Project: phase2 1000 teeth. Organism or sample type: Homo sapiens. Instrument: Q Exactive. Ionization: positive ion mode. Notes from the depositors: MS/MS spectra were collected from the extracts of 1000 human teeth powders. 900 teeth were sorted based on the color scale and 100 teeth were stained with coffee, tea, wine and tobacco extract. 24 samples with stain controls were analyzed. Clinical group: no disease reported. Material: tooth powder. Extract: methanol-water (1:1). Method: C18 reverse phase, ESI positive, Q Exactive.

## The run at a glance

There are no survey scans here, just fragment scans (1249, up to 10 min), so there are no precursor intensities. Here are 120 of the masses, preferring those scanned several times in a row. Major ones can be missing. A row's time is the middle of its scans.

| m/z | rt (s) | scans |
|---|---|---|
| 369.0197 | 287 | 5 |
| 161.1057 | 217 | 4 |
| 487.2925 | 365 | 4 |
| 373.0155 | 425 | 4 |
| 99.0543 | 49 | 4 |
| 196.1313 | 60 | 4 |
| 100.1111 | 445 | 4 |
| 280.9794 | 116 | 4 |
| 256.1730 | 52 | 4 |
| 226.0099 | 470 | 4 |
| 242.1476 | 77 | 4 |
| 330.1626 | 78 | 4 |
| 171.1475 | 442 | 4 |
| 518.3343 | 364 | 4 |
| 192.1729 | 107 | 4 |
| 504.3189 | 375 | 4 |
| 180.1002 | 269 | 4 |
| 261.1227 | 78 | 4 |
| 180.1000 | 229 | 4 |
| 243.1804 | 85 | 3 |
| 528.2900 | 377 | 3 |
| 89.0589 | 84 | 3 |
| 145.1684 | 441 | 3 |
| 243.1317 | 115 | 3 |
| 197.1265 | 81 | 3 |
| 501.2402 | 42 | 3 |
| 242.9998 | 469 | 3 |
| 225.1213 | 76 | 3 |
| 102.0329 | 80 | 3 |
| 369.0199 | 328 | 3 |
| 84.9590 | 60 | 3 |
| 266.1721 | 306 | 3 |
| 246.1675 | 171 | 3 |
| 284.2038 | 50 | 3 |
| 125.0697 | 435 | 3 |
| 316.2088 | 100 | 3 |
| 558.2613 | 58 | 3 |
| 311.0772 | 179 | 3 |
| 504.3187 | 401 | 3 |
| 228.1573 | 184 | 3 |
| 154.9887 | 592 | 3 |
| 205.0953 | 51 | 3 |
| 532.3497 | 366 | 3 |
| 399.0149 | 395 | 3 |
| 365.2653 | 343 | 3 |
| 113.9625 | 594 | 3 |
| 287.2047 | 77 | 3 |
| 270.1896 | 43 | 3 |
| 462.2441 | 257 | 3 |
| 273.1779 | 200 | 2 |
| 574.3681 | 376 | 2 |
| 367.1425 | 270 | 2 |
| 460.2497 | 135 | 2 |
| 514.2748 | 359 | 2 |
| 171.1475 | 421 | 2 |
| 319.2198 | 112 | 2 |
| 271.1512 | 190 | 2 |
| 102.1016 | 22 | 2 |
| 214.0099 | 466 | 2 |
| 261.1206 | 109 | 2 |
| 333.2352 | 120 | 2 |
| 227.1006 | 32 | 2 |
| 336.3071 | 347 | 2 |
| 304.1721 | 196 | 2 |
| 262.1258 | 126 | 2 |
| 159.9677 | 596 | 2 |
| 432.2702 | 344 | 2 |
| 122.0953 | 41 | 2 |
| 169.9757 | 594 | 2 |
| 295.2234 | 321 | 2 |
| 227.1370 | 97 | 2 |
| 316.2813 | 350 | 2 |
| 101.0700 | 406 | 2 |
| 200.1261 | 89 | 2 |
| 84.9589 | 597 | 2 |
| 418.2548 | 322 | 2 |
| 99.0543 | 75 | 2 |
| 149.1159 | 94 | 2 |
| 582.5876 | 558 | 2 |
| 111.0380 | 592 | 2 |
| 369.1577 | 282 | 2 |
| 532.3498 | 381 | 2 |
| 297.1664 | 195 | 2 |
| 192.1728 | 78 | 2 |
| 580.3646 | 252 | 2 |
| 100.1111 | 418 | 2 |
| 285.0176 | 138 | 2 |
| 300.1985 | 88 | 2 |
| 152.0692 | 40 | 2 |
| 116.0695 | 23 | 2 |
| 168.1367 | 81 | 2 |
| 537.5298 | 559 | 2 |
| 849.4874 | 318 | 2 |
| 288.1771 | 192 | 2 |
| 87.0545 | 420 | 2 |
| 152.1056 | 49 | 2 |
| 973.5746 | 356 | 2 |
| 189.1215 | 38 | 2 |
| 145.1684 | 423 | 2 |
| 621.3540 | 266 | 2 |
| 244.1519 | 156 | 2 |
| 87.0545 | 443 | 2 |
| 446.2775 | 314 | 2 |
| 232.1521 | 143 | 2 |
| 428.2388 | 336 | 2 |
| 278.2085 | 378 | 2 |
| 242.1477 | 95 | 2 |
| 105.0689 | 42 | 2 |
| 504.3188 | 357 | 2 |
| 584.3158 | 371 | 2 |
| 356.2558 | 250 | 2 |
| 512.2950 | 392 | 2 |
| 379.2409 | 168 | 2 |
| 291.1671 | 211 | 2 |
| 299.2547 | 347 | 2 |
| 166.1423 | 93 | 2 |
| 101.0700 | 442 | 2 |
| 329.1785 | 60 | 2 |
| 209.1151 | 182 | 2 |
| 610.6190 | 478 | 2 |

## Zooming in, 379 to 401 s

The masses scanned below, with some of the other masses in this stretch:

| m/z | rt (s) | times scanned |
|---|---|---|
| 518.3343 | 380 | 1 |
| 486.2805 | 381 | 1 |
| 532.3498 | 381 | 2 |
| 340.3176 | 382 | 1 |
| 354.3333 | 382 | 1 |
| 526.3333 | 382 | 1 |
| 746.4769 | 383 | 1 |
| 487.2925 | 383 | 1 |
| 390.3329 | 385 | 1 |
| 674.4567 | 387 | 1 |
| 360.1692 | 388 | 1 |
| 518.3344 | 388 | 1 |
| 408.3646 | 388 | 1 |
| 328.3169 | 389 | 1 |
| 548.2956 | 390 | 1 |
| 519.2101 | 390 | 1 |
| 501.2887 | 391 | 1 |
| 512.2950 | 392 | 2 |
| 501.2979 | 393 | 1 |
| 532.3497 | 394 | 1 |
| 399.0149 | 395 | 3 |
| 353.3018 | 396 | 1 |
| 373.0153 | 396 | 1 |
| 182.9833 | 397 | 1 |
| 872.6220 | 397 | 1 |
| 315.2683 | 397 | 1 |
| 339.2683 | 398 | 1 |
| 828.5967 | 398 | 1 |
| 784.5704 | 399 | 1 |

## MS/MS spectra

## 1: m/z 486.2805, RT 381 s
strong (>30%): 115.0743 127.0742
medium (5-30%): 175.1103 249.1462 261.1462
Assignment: Ion formula C28H40NO6+; adduct and structure open. Likely class: Benzene and substituted derivatives.
Fragment ions: 115.0743 C6H11O2+; 127.0742 C7H11O2+; 175.1103 C12H15O+; 249.1462 C15H21O3+; 261.1462 C16H21O3+

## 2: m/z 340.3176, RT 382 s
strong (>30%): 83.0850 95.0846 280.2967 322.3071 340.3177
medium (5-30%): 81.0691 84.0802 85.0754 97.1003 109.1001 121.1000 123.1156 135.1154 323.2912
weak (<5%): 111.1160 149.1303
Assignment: Ion C21H42NO2+, likely [M+H]+ of C21H41NO2; structure open.
Structure candidates for C21H41NO2 [M+H]+, most likely first: 18% N-[(E,2S,3R)-3-hydroxynonadec-5-en-2-yl]acetamide, CCCCCCCCCCCCCC=CCC(O)C(C)NC(C)=O; 82% something else
Fragment ions: 81.0691 C6H9+; 83.0850 C6H11+; 84.0802 C5H10N+; 95.0846 C7H11+; 97.1003 C7H13+; 109.1001 C8H13+; 111.1160 C8H15+; 121.1000 C9H13+; 123.1156 C9H15+; 135.1154 C10H15+; 149.1303 C11H17+; 280.2967 C19H38N+ (loss of C2H4O2); 322.3071 C21H40NO+ (loss of H2O); 323.2912 C21H39O2+ (loss of NH3); 340.3177 precursor

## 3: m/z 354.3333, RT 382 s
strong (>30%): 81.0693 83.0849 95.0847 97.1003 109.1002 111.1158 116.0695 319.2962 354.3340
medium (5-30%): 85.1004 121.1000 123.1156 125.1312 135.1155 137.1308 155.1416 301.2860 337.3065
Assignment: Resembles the [M+H]+ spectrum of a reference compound (NCCCCCCCCCCCCCCCC(=O)C1CCCCC1, m/z 338.3417); the precursor differs by +O. 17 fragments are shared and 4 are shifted. Likely C22H43NO2, observed as [M+H]+. The formula is firmer than the structure.
Fragment ions: 81.0693 C6H9+; 83.0849 C6H11+; 85.1004 C6H13+; 95.0847 C7H11+; 97.1003 C7H13+; 109.1002 C8H13+; 111.1158 C8H15+; 116.0695 C5H10NO2+; 121.1000 C9H13+; 123.1156 C9H15+; 125.1312 C9H17+; 135.1155 C10H15+; 319.2962 C22H39O+ (loss of H2O + NH3); 337.3065 C22H41O2+ (loss of NH3); 354.3340 precursor

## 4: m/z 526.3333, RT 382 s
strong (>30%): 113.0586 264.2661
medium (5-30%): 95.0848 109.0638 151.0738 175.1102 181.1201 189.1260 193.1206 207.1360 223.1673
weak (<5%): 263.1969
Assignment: Ion formula C28H48NO8+; adduct and structure open.
Fragment ions: 95.0848 C7H11+; 109.0638 C7H9O+; 113.0586 C6H9O2+; 151.0738 C9H11O2+; 175.1102 C12H15O+; 181.1201 C11H17O2+; 189.1260 C13H17O+; 193.1206 C12H17O2+; 207.1360 C13H19O2+; 223.1673 C14H23O2+; 264.2661 C18H34N+

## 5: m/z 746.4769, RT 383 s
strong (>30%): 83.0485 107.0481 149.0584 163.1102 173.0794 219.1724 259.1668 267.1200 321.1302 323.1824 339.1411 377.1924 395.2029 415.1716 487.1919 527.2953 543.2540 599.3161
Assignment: Ion C42H68NO10+, likely [M+NH4]+ of C42H64O10; structure open.
Structure candidates for C42H64O10 [M+NH4]+, most likely first: 6% CC(C)(C)c1cc(CCC(=O)OCC(CO)(COC(=O)CCO)COC(=O)CCc2cc(C(C)(C)C)c(O)c(C(C)(C)C)c2)cc(C(C)(C)C)c1O (in silico); 6% CC(C)(C)c1cc(CCC(=O)OCC(CO)(COCCC(=O)O)COC(=O)CCc2cc(C(C)(C)C)c(O)c(C(C)(C)C)c2)cc(C(C)(C)C)c1O (in silico); 88% something else
Fragment ions: 83.0485 C5H7O+; 107.0481 C7H7O+; 149.0584 C9H9O2+; 163.1102 C11H15O+; 173.0794 C8H13O4+; 219.1724 C15H23O+; 259.1668 C17H23O2+; 267.1200 C14H19O5+; 321.1302 C17H21O6+; 323.1824 C18H27O5+; 339.1411 C17H23O7+; 377.1924 C21H29O6+; 395.2029 C21H31O7+; 415.1716 C23H27O7+; 527.2953 C31H43O7+

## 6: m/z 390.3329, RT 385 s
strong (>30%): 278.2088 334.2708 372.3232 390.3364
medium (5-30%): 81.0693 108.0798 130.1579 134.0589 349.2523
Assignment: Ion C25H44NO2+, likely [M+H]+ of C25H43NO2; structure open.
Structure candidates for C25H43NO2 [M+H]+, most likely first: 19% CCCCCCCCNC(=O)CCc1cc(C(C)(C)C)c(O)c(C(C)(C)C)c1 (in silico); 7% 12-hydroxy-N-(4-methylphenyl)octadecanamide, CCCCCCC(O)CCCCCCCCCCC(=O)Nc1ccc(C)cc1; 6% CCCCC(CC)CNC(=O)CCc1cc(C(C)(C)C)c(O)c(C(C)(C)C)c1; 68% something else
Fragment ions: 81.0693 C6H9+; 108.0798 C7H10N+; 130.1579 C8H20N+; 134.0589 C8H8NO+; 278.2088 C17H28NO2+ (loss of C8H16); 334.2708 C21H36NO2+ (loss of C4H8); 372.3232 C25H42NO+ (loss of H2O); 390.3364 precursor

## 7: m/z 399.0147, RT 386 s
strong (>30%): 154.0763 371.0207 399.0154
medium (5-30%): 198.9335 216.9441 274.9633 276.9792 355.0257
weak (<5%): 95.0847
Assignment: Losses from the precursor: CO to 371.0207, CO2 to 355.0257. Candidate ion formulas, none certain: C15H16BrN2O6+ 0.25. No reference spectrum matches.

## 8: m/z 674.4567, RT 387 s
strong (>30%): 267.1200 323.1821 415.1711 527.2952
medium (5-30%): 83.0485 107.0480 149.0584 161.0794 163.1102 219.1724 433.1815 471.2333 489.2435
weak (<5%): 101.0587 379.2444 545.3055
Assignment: [M+NH4]+ of C39H60O8, probably CC(C)(C)c1cc(CCC(=O)OCC(CO)(CO)COC(=O)CCc2cc(C(C)(C)C)c(O)c(C(C)(C)C)c2)cc(C(C)(C)C)c1O. Likely class: Benzene and substituted derivatives.
Structure candidates for C39H60O8 [M+NH4]+, most likely first: 77% CC(C)(C)c1cc(CCC(=O)OCC(CO)(CO)COC(=O)CCc2cc(C(C)(C)C)c(O)c(C(C)(C)C)c2)cc(C(C)(C)C)c1O; 23% something else
Fragment ions: 83.0485 C5H7O+; 101.0587 C5H9O2+; 107.0480 C7H7O+ hydroxybenzyl; 149.0584 C9H9O2+; 161.0794 C7H13O4+; 163.1102 C11H15O+; 219.1724 C15H23O+ (*Cc1cc(C(C)(C)C)c(O)c(C(C)(C)C)c1); 267.1200 C14H19O5+; 323.1821 C18H27O5+; 379.2444 C22H35O5+; 433.1815 C23H29O8+; 489.2435 C27H37O8+ (loss of C12H27N); 545.3055 C31H45O8+ (loss of C8H19N)

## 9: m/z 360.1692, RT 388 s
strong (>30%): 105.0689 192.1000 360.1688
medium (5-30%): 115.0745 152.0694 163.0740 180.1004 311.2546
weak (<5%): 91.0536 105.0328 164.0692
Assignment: Candidate ion formulas, none certain: C20H27NO3P+ 0.57; C21H27ClNO2+ 0.34. Top candidate: [M+H]+ of C20H26NO3P. Assuming C20H27NO3P+: fragments: 105.0689 C8H9+, 91.0536 C7H7+. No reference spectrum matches.

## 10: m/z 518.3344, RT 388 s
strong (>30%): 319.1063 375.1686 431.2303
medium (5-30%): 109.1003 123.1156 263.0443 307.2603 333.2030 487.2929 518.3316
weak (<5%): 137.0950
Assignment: Losses from the precursor: CH5N to 487.2929. Low-mass fragments fit 123.1156 C9H15+, 109.1003 C8H13+. Candidate ion formulas, none certain: C30H49NO4P+ 0.43. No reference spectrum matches.

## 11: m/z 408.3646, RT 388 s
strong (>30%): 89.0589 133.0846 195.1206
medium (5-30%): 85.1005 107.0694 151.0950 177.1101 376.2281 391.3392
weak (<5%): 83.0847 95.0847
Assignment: Tentatively 2-[2-[2-(2-tetradecoxyethoxy)ethoxy]ethoxy]ethanol, CCCCCCCCCCCCCCOCCOCCOCCOCCO or a related isomer (C22H46O5, [M+NH4]+).
Fragment ions: 83.0847 C6H11+; 85.1005 C6H13+; 95.0847 C7H11+; 107.0694 C4H11O3+; 151.0950 C6H15O4+; 195.1206 C8H19O5+; 391.3392 C22H47O5+ (loss of NH3)

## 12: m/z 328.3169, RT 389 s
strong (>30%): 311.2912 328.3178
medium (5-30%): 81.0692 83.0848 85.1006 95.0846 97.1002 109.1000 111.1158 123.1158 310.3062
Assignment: Ion formula C20H42NO2+; adduct and structure open.
Fragment ions: 81.0692 C6H9+; 83.0848 C6H11+; 85.1006 C6H13+; 95.0846 C7H11+; 97.1002 C7H13+; 109.1000 C8H13+; 111.1158 C8H15+; 123.1158 C9H15+; 311.2912 C20H39O2+ (loss of NH3); 328.3178 precursor

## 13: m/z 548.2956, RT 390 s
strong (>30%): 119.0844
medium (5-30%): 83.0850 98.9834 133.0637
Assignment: Ion formula probably C34H38N5O2+. This scan alone may not settle the call.
Fragment ions: 83.0850 C6H11+; 119.0844 C9H11+; 133.0637 C9H9O+

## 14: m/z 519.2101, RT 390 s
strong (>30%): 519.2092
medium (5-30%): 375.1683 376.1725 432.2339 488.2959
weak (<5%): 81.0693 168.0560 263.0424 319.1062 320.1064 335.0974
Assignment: Ion formula probably C29H36KO6+. This ion alone may not settle the call.

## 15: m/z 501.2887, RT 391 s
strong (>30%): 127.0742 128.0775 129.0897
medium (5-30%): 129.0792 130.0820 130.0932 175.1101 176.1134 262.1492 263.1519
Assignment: Low-mass fragments fit 129.0897 C7H13O2+, 127.0742 C7H11O2+. No formula scored well. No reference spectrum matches.

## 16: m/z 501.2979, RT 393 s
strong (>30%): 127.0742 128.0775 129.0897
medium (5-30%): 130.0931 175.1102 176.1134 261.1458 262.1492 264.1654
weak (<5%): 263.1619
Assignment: Low-mass fragments fit 129.0897 C7H13O2+, 127.0742 C7H11O2+. No formula scored well. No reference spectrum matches.

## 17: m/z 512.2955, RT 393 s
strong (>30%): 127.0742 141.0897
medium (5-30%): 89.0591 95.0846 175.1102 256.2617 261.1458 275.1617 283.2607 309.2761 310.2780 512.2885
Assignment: Ion C30H42NO6+, likely [M+NH4]+ of C30H38O6; structure open. Likely class: Benzene and substituted derivatives.
Fragment ions: 95.0846 C7H11+; 127.0742 C7H11O2+; 141.0897 C8H13O2+; 175.1102 C12H15O+; 256.2617 C16H34NO+; 261.1458 C16H21O3+; 275.1617 C17H23O3+; 283.2607 C18H35O2+; 309.2761 C20H37O2+

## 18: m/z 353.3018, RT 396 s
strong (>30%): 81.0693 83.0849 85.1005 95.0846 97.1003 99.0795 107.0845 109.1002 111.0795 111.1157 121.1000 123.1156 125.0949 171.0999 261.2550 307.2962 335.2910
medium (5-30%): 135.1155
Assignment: Ion formula C22H41O3+; adduct and structure open.
Fragment ions: 81.0693 C6H9+; 83.0849 C6H11+; 85.1005 C6H13+; 95.0846 C7H11+; 97.1003 C7H13+; 99.0795 C6H11O+; 107.0845 C8H11+; 109.1002 C8H13+; 111.0795 C7H11O+; 111.1157 C8H15+; 121.1000 C9H13+; 123.1156 C9H15+; 125.0949 C8H13O+; 135.1155 C10H15+; 171.0999 C9H15O3+ (loss of C13H26); 261.2550 C19H33+ (loss of C3H8O3); 307.2962 C21H39O+ (loss of CH2O2); 335.2910 C22H39O2+ (loss of H2O)

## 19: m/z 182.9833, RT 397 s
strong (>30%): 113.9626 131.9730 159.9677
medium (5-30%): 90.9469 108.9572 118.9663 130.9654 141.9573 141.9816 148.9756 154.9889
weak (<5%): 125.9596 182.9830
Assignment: Likely inorganic or metal-containing ion.

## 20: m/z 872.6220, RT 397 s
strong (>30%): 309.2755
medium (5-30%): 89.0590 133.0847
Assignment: Ion C44H90NO15+, likely [M+NH4]+ of C44H86O15; structure open.
Structure candidates for C44H86O15 [M+NH4]+, most likely first: 20% CCCCCCCCC=CCCCCCCCC(=O)OCCOCCOCCOCCOCCOCCOCCOCCOCCOCCOCCOCCOCCO (in silico); 80% something else
Fragment ions: 89.0590 C4H9O2+; 133.0847 C6H13O3+; 309.2755 C20H37O2+

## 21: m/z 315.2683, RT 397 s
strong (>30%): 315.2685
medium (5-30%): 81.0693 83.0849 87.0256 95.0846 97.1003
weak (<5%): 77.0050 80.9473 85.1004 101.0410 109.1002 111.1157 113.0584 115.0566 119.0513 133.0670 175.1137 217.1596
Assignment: Ion C19H39OS+, likely [M+H]+ of C19H38OS; structure open.
Fragment ions: 77.0050 C2H5OS+; 81.0693 C6H9+; 83.0849 C6H11+; 85.1004 C6H13+; 87.0256 C4H7S+; 95.0846 C7H11+; 97.1003 C7H13+; 101.0410 C5H9S+; 109.1002 C8H13+; 111.1157 C8H15+; 115.0566 C6H11S+; 119.0513 C5H11OS+ (loss of C14H28); 133.0670 C6H13OS+ (loss of C13H26); 175.1137 C9H19OS+ (loss of C10H20); 217.1596 C12H25OS+ (loss of C7H14); 315.2685 precursor

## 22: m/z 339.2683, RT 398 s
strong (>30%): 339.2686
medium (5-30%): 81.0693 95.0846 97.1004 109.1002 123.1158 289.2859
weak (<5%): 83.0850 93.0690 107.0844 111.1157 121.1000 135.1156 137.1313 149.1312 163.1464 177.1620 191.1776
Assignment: Candidate ion formulas, none certain: C21H39OS+ 0.90. Assuming C21H39OS+: assigned product ions: 289.2859 C21H37+, 191.1776 C14H23+, 177.1620 C13H21+, 163.1464 C12H19+, 149.1312 C11H17+, 137.1313 C10H17+, 135.1156 C10H15+, 123.1158 C9H15+, 121.1000 C9H13+, 111.1157 C8H15+, 109.1002 C8H13+, 107.0844 C8H11+, 97.1004 C7H13+, 95.0846 C7H11+, 93.0690 C7H9+, 83.0850 C6H11+, 81.0693 C6H9+. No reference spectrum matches.

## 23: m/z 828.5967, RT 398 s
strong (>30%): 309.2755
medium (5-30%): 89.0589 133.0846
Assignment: Tentatively CCCCCCCCC=CCCCCCCCC(=O)OCCOCCOCCOCCOCCOCCOCCOCCOCCOCCOCCOCCO or a related isomer (C42H82O14, [M+NH4]+).
Fragment ions: 89.0589 C4H9O2+; 133.0846 C6H13O3+; 309.2755 C20H37O2+

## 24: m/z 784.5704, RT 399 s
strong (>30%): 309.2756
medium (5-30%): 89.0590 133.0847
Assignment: Ion C40H82NO13+, likely [M+NH4]+ of C40H78O13; structure open.
Structure candidates for C40H78O13 [M+NH4]+, most likely first: 20% CCCCCCCCC=CCCCCCCCC(=O)OCCOCCOCCOCCOCCOCCOCCOCCOCCOCCOCCO (in silico); 80% something else
Fragment ions: 89.0590 C4H9O2+; 133.0847 C6H13O3+; 309.2756 C20H37O2+

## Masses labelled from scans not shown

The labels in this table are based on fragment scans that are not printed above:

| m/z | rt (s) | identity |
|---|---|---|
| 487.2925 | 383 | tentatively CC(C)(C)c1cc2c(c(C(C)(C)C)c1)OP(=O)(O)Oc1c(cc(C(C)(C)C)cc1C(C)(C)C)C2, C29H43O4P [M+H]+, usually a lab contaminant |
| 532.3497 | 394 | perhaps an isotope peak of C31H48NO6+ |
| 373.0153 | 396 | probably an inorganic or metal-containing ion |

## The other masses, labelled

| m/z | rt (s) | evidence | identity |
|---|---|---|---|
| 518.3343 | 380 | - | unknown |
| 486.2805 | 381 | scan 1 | C28H40NO6+ |
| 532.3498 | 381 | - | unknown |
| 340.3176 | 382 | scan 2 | probably C21H41NO2 [M+H]+ |
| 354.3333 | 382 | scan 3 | probably C22H43NO2 [M+H]+ |
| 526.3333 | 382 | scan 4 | C28H48NO8+ |
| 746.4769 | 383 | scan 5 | probably C42H64O10 [M+NH4]+ |
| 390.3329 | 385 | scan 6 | probably C25H43NO2 [M+H]+ |
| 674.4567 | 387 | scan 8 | likely CC(C)(C)c1cc(CCC(=O)OCC(CO)(CO)COC(=O)CCc2cc(C(C)(C)C)c(O)c(C(C)(C)C)c2)cc(C(C)(C)C)c1O, C39H60O8 [M+NH4]+, usually a lab contaminant |
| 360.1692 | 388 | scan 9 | unknown |
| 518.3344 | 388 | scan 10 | unknown |
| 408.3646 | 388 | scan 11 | tentatively 2-[2-[2-(2-tetradecoxyethoxy)ethoxy]ethoxy]ethanol or an isomer, C22H46O5 [M+NH4]+, usually a lab contaminant |
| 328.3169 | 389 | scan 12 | C20H42NO2+ |
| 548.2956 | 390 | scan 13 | tentatively C34H38N5O2+ |
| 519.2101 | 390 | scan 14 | tentatively C29H36KO6+ |
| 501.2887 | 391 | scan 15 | unknown |
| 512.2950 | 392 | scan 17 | probably C30H38O6 [M+NH4]+ |
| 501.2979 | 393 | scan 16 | unknown |
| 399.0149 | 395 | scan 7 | unknown |
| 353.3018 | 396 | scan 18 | C22H41O3+ |
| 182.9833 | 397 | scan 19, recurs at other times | probably an inorganic or metal-containing ion (perhaps background, or a peak's tail) |
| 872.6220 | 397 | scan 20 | probably C44H86O15 [M+NH4]+ |
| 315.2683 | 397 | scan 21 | probably C19H38OS [M+H]+ |
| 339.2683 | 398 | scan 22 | unknown |
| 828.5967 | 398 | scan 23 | tentatively CCCCCCCCC=CCCCCCCCC(=O)OCCOCCOCCOCCOCCOCCOCCOCCOCCOCCOCCOCCO or an isomer, C42H82O14 [M+NH4]+, usually a lab contaminant |
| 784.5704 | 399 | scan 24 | probably C40H78O13 [M+NH4]+ |